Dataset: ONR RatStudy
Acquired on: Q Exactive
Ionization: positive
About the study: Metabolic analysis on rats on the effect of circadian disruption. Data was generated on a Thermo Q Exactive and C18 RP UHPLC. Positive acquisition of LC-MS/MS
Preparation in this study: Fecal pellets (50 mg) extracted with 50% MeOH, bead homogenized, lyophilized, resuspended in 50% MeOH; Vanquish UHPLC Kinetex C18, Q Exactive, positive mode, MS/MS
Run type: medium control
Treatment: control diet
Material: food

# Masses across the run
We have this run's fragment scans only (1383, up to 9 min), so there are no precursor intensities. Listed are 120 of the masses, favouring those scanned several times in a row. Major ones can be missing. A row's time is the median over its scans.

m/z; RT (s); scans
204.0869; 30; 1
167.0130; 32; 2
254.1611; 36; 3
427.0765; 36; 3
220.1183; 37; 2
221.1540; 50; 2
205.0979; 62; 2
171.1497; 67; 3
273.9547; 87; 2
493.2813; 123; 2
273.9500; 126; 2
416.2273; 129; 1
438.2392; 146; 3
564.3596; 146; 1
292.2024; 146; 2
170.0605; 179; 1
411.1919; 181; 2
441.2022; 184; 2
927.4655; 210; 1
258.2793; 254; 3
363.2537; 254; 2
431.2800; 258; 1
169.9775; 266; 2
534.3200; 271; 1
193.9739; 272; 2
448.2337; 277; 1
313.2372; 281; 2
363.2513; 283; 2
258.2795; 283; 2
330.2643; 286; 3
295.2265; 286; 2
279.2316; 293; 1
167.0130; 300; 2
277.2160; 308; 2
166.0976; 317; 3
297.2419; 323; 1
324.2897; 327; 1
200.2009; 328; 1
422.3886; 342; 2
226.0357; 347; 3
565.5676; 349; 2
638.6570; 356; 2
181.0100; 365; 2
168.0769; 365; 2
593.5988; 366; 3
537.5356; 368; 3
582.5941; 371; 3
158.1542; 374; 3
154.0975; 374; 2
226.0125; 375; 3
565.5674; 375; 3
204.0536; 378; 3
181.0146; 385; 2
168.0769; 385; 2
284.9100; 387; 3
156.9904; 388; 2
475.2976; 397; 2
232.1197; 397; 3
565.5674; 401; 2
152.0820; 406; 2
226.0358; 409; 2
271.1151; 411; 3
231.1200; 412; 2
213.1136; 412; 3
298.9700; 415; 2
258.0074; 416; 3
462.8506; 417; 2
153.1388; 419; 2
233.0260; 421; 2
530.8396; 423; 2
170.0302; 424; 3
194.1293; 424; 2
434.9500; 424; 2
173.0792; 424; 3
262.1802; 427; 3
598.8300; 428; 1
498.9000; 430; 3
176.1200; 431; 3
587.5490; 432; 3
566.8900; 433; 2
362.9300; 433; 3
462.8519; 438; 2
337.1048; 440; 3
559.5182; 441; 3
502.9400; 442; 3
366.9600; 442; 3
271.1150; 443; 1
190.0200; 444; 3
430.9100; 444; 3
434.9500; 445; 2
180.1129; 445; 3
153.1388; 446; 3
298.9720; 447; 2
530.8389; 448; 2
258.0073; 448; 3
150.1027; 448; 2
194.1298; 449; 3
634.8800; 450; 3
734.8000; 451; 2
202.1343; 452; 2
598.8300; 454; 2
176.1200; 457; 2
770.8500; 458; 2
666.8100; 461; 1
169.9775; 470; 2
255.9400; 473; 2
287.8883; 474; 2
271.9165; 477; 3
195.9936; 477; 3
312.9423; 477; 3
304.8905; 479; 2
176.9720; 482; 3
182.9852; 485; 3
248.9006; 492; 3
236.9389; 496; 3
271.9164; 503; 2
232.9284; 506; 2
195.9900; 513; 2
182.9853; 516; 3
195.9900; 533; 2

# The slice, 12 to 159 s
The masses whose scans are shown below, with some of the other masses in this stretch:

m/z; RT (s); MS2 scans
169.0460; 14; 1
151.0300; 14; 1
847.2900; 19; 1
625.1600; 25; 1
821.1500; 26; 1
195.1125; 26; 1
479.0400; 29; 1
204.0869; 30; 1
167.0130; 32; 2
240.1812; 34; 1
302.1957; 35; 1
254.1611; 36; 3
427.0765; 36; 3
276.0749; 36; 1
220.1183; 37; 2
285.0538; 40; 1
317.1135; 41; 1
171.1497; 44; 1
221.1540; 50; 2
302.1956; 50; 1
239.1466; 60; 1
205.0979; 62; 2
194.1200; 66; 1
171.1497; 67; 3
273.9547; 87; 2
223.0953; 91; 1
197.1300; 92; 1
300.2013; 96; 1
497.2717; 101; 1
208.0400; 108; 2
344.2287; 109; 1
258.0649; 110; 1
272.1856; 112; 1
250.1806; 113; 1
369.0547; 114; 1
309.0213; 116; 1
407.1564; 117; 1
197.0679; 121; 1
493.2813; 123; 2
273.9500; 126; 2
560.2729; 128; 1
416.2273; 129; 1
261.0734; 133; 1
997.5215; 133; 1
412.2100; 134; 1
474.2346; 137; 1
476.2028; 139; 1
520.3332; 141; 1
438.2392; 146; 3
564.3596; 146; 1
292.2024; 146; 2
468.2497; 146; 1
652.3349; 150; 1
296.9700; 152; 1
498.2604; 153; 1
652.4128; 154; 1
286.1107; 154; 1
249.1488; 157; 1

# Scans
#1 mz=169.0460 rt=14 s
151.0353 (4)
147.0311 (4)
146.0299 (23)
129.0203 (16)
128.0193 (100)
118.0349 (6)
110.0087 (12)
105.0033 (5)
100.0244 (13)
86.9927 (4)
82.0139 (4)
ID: Probably not a sample metabolite as such: magnesium adduct ion, MgC5H9N2O3+. (p = 0.93)

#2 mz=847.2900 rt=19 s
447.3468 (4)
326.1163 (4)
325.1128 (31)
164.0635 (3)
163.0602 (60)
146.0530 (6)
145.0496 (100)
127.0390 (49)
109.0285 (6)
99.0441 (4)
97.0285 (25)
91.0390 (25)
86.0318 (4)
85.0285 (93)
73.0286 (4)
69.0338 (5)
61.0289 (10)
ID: Fragments with one fitting formula: 91.0390 C3H7O3+, 85.0285 C4H5O2+, 61.0289 C2H5O2+. Formula: undetermined. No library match.

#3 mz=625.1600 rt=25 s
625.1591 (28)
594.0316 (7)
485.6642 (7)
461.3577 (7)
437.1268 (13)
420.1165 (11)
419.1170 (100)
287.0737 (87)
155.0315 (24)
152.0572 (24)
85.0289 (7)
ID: Likely formula C22H34O19 ([M+Na]+, ion C22H34NaO19+). (p = 0.79). Likely class: Organooxygen compounds.
Candidates for C22H34O19 [M+Na]+, with the chance of each:
- 0.46 Ribocitrin, O=C(O)CCC(CC(=O)O)(OC1OC(CO)C(OC2OC(CO)C(O)C2OC2OC(CO)C(O)C2O)C1O)C(=O)O
- 0.18 O=C(O)CCC(CC(=O)O)(OC1OC(CO)C(OC2OC(CO)C(O)C2O)C1OC1OC(CO)C(O)C1O)C(=O)O
- 0.36 other
Fragment ions:
- 625.1591: C22H34NaO19+ (precursor)
- 287.0737: C10H16NaO8+
- 155.0315: C5H8NaO4+
- 85.0289: C4H5O2+

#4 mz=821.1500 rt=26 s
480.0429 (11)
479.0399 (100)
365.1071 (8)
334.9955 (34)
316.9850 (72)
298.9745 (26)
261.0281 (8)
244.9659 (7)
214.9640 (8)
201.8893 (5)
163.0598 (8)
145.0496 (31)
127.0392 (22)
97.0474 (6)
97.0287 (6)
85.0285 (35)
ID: Fragments with one fitting formula: 97.0287 C5H5O2+, 85.0285 C4H5O2+. Formula: undetermined. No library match.

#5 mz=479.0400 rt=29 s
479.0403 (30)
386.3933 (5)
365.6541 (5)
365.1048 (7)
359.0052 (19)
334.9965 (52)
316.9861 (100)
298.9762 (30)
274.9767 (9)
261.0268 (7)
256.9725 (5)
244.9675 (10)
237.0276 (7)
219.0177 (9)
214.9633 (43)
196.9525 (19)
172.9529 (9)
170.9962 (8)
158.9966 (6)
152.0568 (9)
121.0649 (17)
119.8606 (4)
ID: Neutral losses: C6H10O5 to 316.9861, C6H12O6 to 298.9762. Formula: undetermined. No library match.

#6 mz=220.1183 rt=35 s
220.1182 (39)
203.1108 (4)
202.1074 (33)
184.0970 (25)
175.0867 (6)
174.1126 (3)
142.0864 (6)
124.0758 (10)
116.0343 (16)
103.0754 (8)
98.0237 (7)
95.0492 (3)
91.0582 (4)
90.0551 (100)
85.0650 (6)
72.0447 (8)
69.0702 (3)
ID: [M+H]+ of pantothenic acid (C9H17NO5); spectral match. CC(C)(CO)C(O)C(=O)NCCC(=O)O. Compound class: Organic oxygen compounds / Organooxygen compounds.
Fragment ions:
- 220.1182: C9H18NO5+ (precursor)
- 202.1074: C9H16NO4+ (H2O lost)
- 184.0970: C9H14NO3+ (2 H2O lost)
- 174.1126: C8H16NO3+ (CH2O2 lost)
- 142.0864: C7H12NO2+ (C2H6O3 lost)
- 124.0758: C7H10NO+
- 116.0343: C4H6NO3+ (*C(=O)NCCC(=O)O)
- 103.0754: C5H11O2+ (*C(O)C(C)(C)CO)
- 98.0237: C4H4NO2+
- 95.0492: C6H7O+
- 90.0551: C3H8NO2+
- 85.0650: C5H9O+
- 72.0447: C3H6NO+
- 69.0702: C5H9+

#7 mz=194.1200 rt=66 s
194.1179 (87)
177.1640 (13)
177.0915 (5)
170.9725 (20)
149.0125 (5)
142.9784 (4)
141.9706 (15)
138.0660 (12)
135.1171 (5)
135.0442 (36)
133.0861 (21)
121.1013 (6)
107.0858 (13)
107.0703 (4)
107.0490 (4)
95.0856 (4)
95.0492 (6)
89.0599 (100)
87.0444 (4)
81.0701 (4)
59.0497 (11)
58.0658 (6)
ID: The ion is C11H16NO2+. (p = 0.92).
Fragment ions:
- 194.1179: C11H16NO2+ (precursor)
- 177.0915: C11H13O2+ (NH3 lost)
- 135.1171: C10H15+ (CHNO2 lost)
- 135.0442: C8H7O2+ (C3H9N lost)
- 121.1013: C9H13+ (C2H3NO2 lost)
- 107.0858: C8H11+ (C3H5NO2 lost)
- 107.0490: C7H7O+ (C4H9NO lost)
- 95.0856: C7H11+ (C4H5NO2 lost)
- 95.0492: C6H7O+ (C5H9NO lost)
- 87.0444: C4H7O2+
- 81.0701: C6H9+
- 59.0497: C3H7O+
- 58.0658: C3H8N+

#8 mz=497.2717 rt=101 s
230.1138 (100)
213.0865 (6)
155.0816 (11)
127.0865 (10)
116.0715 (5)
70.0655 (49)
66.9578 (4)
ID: [M+H]+ of C22H36N6O7; a weak lead is CCC(C)C(NC(=O)C1CCCN1C(=O)CN)C(=O)N1CCCC1C(=O)NC(CC(N)=O)C(=O)O or something close to it. (p = 0.52). Likely class: Polypeptides.
Candidates for C22H36N6O7 [M+H]+, with the chance of each:
- 0.20 CCC(C)C(NC(=O)C1CCCN1C(=O)CN)C(=O)N1CCCC1C(=O)NC(CC(N)=O)C(=O)O
- 0.06 CC(C)CC(NC(=O)C1CCCN1C(=O)CN)C(=O)N1CCCC1C(=O)NC(CC(N)=O)C(=O)O (in silico)
- 0.74 other
Fragment ions:
- 230.1138: C9H16N3O4+
- 213.0865: C9H13N2O4+
- 155.0816: C7H11N2O2+
- 127.0865: C6H11N2O+
- 116.0715: C5H10NO2+
- 70.0655: C4H8N+

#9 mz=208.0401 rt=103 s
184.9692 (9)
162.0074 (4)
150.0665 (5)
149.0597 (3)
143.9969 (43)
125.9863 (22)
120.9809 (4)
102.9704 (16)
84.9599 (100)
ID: Probably not a sample metabolite as such: calcium adduct ion, CaC7H10N3O2+. (p = 0.80)

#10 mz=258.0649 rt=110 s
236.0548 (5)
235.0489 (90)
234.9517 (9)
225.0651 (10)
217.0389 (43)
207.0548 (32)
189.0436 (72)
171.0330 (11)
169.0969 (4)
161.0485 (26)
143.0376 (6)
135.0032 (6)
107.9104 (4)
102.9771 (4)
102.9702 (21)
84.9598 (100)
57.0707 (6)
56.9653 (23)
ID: Probably not a sample metabolite as such: calcium adduct ion, CaC9H16NO5+. (p = 0.54)

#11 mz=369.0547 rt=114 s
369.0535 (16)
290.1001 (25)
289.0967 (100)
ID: Neutral losses: SO3 to 289.0967. Tentative formulas, best first: C18H13N2O5S+, score 0.20. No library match.

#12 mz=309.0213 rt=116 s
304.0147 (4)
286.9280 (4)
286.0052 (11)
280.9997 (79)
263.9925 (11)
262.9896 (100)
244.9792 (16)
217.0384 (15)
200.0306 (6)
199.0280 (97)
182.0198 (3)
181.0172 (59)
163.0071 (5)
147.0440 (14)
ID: Probably not a sample metabolite as such: calcium adduct ion, CaC11H13N2O4S+. (p = 0.67)

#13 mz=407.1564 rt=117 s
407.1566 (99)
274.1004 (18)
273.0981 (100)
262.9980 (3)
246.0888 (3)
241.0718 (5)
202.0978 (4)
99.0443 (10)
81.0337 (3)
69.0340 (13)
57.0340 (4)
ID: Likely formula C18H22N4O7 ([M+H]+, ion C18H23N4O7+). (p = 0.92). Likely class: Pteridines and derivatives.
Candidates for C18H22N4O7 [M+H]+, with the chance of each:
- 0.07 COCc1cc2c(cc1C)nc1c(=O)[nH]c(=O)nc-1n2CC(O)C(O)C(O)CO (in silico)
- 0.05 Cc1cc2nc3c(=O)[nH]c(=O)nc-3n(CC(O)C(O)C(O)CO)c2c(CO)c1C
- 0.88 other
Fragment ions:
- 407.1566: C18H23N4O7+ (precursor)
- 99.0443: C5H7O2+
- 69.0340: C4H5O+

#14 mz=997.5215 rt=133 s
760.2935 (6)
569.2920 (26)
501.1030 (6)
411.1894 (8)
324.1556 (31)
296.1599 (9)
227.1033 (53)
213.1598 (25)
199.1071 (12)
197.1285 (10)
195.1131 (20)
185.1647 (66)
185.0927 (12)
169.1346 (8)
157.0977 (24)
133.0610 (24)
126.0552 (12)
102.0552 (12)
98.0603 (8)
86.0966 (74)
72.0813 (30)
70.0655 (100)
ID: Likely formula C44H72N10O16 ([M+H]+, ion C44H73N10O16+). (p = 0.88).
Fragment ions:
- 296.1599: C14H22N3O4+
- 213.1598: C11H21N2O2+
- 199.1071: C9H15N2O3+
- 197.1285: C10H17N2O2+
- 195.1131: C10H15N2O2+
- 185.1647: C10H21N2O+
- 185.0927: C8H13N2O3+
- 169.1346: C9H17N2O+
- 157.0977: C7H13N2O2+
- 133.0610: C4H9N2O3+
- 126.0552: C6H8NO2+
- 102.0552: C4H8NO2+
- 98.0603: C5H8NO+
- 86.0966: C5H12N+
- 72.0813: C4H10N+
- 70.0655: C4H8N+

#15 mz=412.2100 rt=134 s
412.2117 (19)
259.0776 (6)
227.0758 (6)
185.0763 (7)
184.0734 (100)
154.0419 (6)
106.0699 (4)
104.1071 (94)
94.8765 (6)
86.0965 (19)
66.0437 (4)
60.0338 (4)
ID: Tentatively the lipid LPC 9:1;O (C17H34NO8P, [M+H]+). (p = 0.72).
Fragment ions:
- 412.2117: C17H35NO8P+ (precursor)
- 184.0734: C5H15NO4P+
- 104.1071: C5H14NO+
- 86.0965: C5H12N+

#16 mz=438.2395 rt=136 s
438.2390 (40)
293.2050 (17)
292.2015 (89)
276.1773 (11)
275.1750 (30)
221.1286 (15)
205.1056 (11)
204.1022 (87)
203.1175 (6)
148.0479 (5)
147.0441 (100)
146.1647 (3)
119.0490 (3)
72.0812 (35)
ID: Neutral formula C25H31N3O4 ([M+H]+); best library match Dicoumaroyl Spermidine, SMILES O=C(C=Cc1ccc(O)cc1)NCCCCNCCCNC(=O)C=Cc1ccc(O)cc1. Belongs to Benzenoids / Benzene and substituted derivatives.
Fragment ions:
- 438.2390: C25H32N3O4+ (precursor)
- 292.2015: C16H26N3O2+
- 275.1750: C16H23N2O2+
- 221.1286: C12H17N2O2+ (*NCCCNC(=O)C=Cc1ccc(O)cc1)
- 204.1022: C12H14NO2+ (*CCCNC(=O)C=Cc1ccc(O)cc1)
- 203.1175: C12H15N2O+
- 147.0441: C9H7O2+ coumaroyl acylium
- 146.1647: C7H20N3+
- 119.0490: C8H7O+ (*C=Cc1ccc(O)cc1)
- 72.0812: C4H10N+

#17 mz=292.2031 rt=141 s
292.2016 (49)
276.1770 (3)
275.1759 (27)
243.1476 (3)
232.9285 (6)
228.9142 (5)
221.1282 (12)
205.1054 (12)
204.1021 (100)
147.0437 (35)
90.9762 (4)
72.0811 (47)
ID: Likely formula C16H25N3O2 ([M+H]+, ion C16H26N3O2+). (p = 0.95).
Candidates for C16H25N3O2 [M+H]+, with the chance of each:
- 0.19 NCCCCNCCCNC(=O)C=Cc1ccc(O)cc1 (in silico)
- 0.13 p-Coumaroyl spermidine, NCCCNCCCCNC(=O)C=Cc1ccc(O)cc1
- 0.68 other
Fragment ions:
- 292.2016: C16H26N3O2+ (precursor)
- 275.1759: C16H23N2O2+ (NH3 lost)
- 221.1282: C12H17N2O2+ (C4H9N lost)
- 204.1021: C12H14NO2+ (C4H12N2 lost)
- 147.0437: C9H7O2+
- 72.0811: C4H10N+

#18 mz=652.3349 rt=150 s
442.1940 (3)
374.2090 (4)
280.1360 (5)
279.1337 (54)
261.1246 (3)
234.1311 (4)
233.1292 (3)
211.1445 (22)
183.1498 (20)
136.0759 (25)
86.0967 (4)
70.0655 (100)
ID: Likely formula C34H45N5O8 ([M+H]+, ion C34H46N5O8+). (p = 1.00).
Candidates for C34H45N5O8 [M+H]+, with the chance of each:
- 0.45 CC(C)CC(N)C(=O)N1CCCC1C(=O)NC(Cc1ccc(O)cc1)C(=O)N1CCCC1C(=O)NC(Cc1ccc(O)cc1)C(=O)O
- 0.05 CCC(C)C(N)C(=O)N1CCCC1C(=O)NC(Cc1ccc(O)cc1)C(=O)N1CCCC1C(=O)NC(Cc1ccc(O)cc1)C(=O)O (in silico)
- 0.50 other
Fragment ions:
- 279.1337: C14H19N2O4+
- 211.1445: C11H19N2O2+
- 183.1498: C10H19N2O+
- 136.0759: C8H10NO+
- 70.0655: C4H8N+

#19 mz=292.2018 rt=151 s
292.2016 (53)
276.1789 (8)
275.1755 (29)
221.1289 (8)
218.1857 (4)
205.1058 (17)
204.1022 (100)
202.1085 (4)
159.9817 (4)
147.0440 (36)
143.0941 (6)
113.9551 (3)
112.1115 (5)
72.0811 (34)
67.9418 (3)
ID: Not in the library, but it fragments like a known compound (NCCCCNCCCNC(=O)C=Cc1ccccc1) offset by +15.9949 = +O. Likely C16H25N3O2, observed as [M+H]+. Probably an extra oxygen (hydroxylated or oxidized form); the site is not known. The link is tentative.
Fragment ions:
- 292.2016: C16H26N3O2+ (precursor)
- 275.1755: C16H23N2O2+ (NH3 lost)
- 221.1289: C12H17N2O2+ (C4H9N lost)
- 204.1022: C12H14NO2+ (C4H12N2 lost)
- 147.0440: C9H7O2+
- 112.1115: C7H14N+
- 72.0811: C4H10N+

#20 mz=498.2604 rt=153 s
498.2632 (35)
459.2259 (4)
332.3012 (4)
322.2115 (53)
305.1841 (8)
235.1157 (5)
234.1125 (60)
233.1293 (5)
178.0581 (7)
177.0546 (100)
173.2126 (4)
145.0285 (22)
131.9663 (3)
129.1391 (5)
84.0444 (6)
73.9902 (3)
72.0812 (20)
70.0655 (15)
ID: Level 3: C27H35N3O6 | [M+H]+ | Di-feruloyl-spermidine or isomer | COc1cc(C=CC(=O)NCCCCNCCCNC(=O)C=Cc2ccc(O)c(OC)c2)ccc1O.
Fragment ions:
- 498.2632: C27H36N3O6+ (precursor)
- 322.2115: C17H28N3O3+
- 234.1125: C13H16NO3+
- 177.0546: C10H9O3+
- 145.0285: C9H5O2+

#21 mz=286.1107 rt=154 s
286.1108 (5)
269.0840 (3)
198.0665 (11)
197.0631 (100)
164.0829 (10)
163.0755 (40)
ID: Best formula C13H19NO4S as [M+H]+; not identified further.
Fragment ions:
- 286.1108: C13H20NO4S+ (precursor)
- 197.0631: C10H13O2S+ (C3H7NO2 lost)
- 163.0755: C10H11O2+

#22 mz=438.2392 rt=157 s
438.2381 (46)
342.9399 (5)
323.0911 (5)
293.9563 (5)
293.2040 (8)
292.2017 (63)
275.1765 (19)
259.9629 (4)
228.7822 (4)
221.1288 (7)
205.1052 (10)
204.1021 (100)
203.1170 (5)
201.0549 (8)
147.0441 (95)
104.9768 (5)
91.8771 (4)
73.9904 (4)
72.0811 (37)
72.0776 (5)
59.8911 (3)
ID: Tentative: Dicoumaroyl Spermidine (C25H31N3O4, [M+H]+), O=C(C=Cc1ccc(O)cc1)NCCCCNCCCNC(=O)C=Cc1ccc(O)cc1, or a close isomer. Belongs to Benzenoids / Benzene and substituted derivatives.
Fragment ions:
- 438.2381: C25H32N3O4+ (precursor)
- 292.2017: C16H26N3O2+
- 275.1765: C16H23N2O2+
- 221.1288: C12H17N2O2+
- 204.1021: C12H14NO2+
- 203.1170: C12H15N2O+
- 147.0441: C9H7O2+
- 72.0811: C4H10N+

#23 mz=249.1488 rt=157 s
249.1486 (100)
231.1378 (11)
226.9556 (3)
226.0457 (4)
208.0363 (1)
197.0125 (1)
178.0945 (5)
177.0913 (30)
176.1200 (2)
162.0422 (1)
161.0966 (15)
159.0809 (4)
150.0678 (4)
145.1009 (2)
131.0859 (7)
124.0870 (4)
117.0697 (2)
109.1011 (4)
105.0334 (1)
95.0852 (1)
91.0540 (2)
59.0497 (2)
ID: The ion is C15H21O3+. (p = 1.00).
Fragment ions:
- 249.1486: C15H21O3+ (precursor)
- 231.1378: C15H19O2+ (H2O lost)
- 177.0913: C11H13O2+ (C4H8O lost)
- 161.0966: C11H13O+ (C4H8O2 lost)
- 159.0809: C11H11O+ (C4H10O2 lost)
- 150.0678: C9H10O2+•
- 145.1009: C11H13+
- 131.0859: C10H11+
- 117.0697: C9H9+
- 109.1011: C8H13+
- 105.0334: C7H5O+
- 95.0852: C7H11+
- 91.0540: C7H7+
- 59.0497: C3H7O+

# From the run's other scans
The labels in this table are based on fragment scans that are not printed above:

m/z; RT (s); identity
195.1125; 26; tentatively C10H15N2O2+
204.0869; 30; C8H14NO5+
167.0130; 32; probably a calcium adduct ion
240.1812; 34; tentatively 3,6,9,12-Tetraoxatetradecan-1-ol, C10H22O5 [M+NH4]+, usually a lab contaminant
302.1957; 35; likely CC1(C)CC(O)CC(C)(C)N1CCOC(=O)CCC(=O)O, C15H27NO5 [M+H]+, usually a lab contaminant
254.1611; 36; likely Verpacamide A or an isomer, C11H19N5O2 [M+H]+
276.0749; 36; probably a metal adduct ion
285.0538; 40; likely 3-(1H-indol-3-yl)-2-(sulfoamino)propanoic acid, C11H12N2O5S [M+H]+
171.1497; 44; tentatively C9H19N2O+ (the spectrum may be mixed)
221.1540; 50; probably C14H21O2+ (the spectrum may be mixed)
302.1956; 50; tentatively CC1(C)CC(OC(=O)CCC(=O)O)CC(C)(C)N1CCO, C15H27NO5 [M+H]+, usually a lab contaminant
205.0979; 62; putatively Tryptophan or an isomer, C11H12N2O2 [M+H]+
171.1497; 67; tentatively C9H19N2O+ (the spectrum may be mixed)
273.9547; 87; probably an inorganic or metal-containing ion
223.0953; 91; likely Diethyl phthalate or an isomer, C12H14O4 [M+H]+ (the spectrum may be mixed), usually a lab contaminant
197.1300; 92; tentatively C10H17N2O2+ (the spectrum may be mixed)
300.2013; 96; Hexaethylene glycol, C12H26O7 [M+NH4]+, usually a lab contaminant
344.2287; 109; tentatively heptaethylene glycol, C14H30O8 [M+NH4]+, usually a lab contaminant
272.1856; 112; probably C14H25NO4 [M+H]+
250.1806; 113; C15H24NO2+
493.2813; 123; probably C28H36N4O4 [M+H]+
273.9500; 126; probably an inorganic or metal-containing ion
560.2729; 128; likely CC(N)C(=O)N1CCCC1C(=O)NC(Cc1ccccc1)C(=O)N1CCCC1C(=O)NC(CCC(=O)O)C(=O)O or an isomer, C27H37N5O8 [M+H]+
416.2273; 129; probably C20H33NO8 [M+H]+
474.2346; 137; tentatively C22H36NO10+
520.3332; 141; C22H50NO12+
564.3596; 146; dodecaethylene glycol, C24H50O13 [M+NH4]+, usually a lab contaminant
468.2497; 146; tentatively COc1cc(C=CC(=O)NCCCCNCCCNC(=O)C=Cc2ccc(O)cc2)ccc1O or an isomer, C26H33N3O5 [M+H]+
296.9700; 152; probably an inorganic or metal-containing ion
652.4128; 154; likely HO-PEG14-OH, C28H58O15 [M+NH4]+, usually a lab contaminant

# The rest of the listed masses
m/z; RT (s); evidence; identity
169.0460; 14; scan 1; probably a magnesium adduct ion
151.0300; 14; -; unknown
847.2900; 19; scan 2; unknown
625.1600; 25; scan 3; probably C22H34O19 [M+Na]+
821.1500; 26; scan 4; unknown
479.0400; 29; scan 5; unknown
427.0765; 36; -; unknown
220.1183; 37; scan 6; putatively pantothenic acid, C9H17NO5 [M+H]+
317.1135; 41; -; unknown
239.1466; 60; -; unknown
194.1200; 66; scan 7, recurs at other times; C11H16NO2+ (perhaps background, or a peak's tail)
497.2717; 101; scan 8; tentatively CCC(C)C(NC(=O)C1CCCN1C(=O)CN)C(=O)N1CCCC1C(=O)NC(CC(N)=O)C(=O)O or an isomer, C22H36N6O7 [M+H]+
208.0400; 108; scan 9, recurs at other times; probably a calcium adduct ion (perhaps background, or a peak's tail)
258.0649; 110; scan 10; probably a calcium adduct ion
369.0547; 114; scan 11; unknown
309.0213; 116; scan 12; probably a calcium adduct ion
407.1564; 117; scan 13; probably C18H22N4O7 [M+H]+
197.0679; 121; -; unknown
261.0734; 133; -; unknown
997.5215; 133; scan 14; probably C44H72N10O16 [M+H]+
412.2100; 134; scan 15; tentatively LPC 9:1;O, C17H34NO8P [M+H]+
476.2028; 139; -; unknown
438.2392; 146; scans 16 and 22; putatively Dicoumaroyl Spermidine, C25H31N3O4 [M+H]+
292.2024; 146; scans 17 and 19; probably C16H25N3O2 [M+H]+
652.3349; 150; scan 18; probably C34H45N5O8 [M+H]+
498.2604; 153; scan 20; tentatively Di-feruloyl-spermidine or an isomer, C27H35N3O6 [M+H]+
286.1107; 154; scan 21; probably C13H19NO4S [M+H]+
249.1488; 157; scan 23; C15H21O3+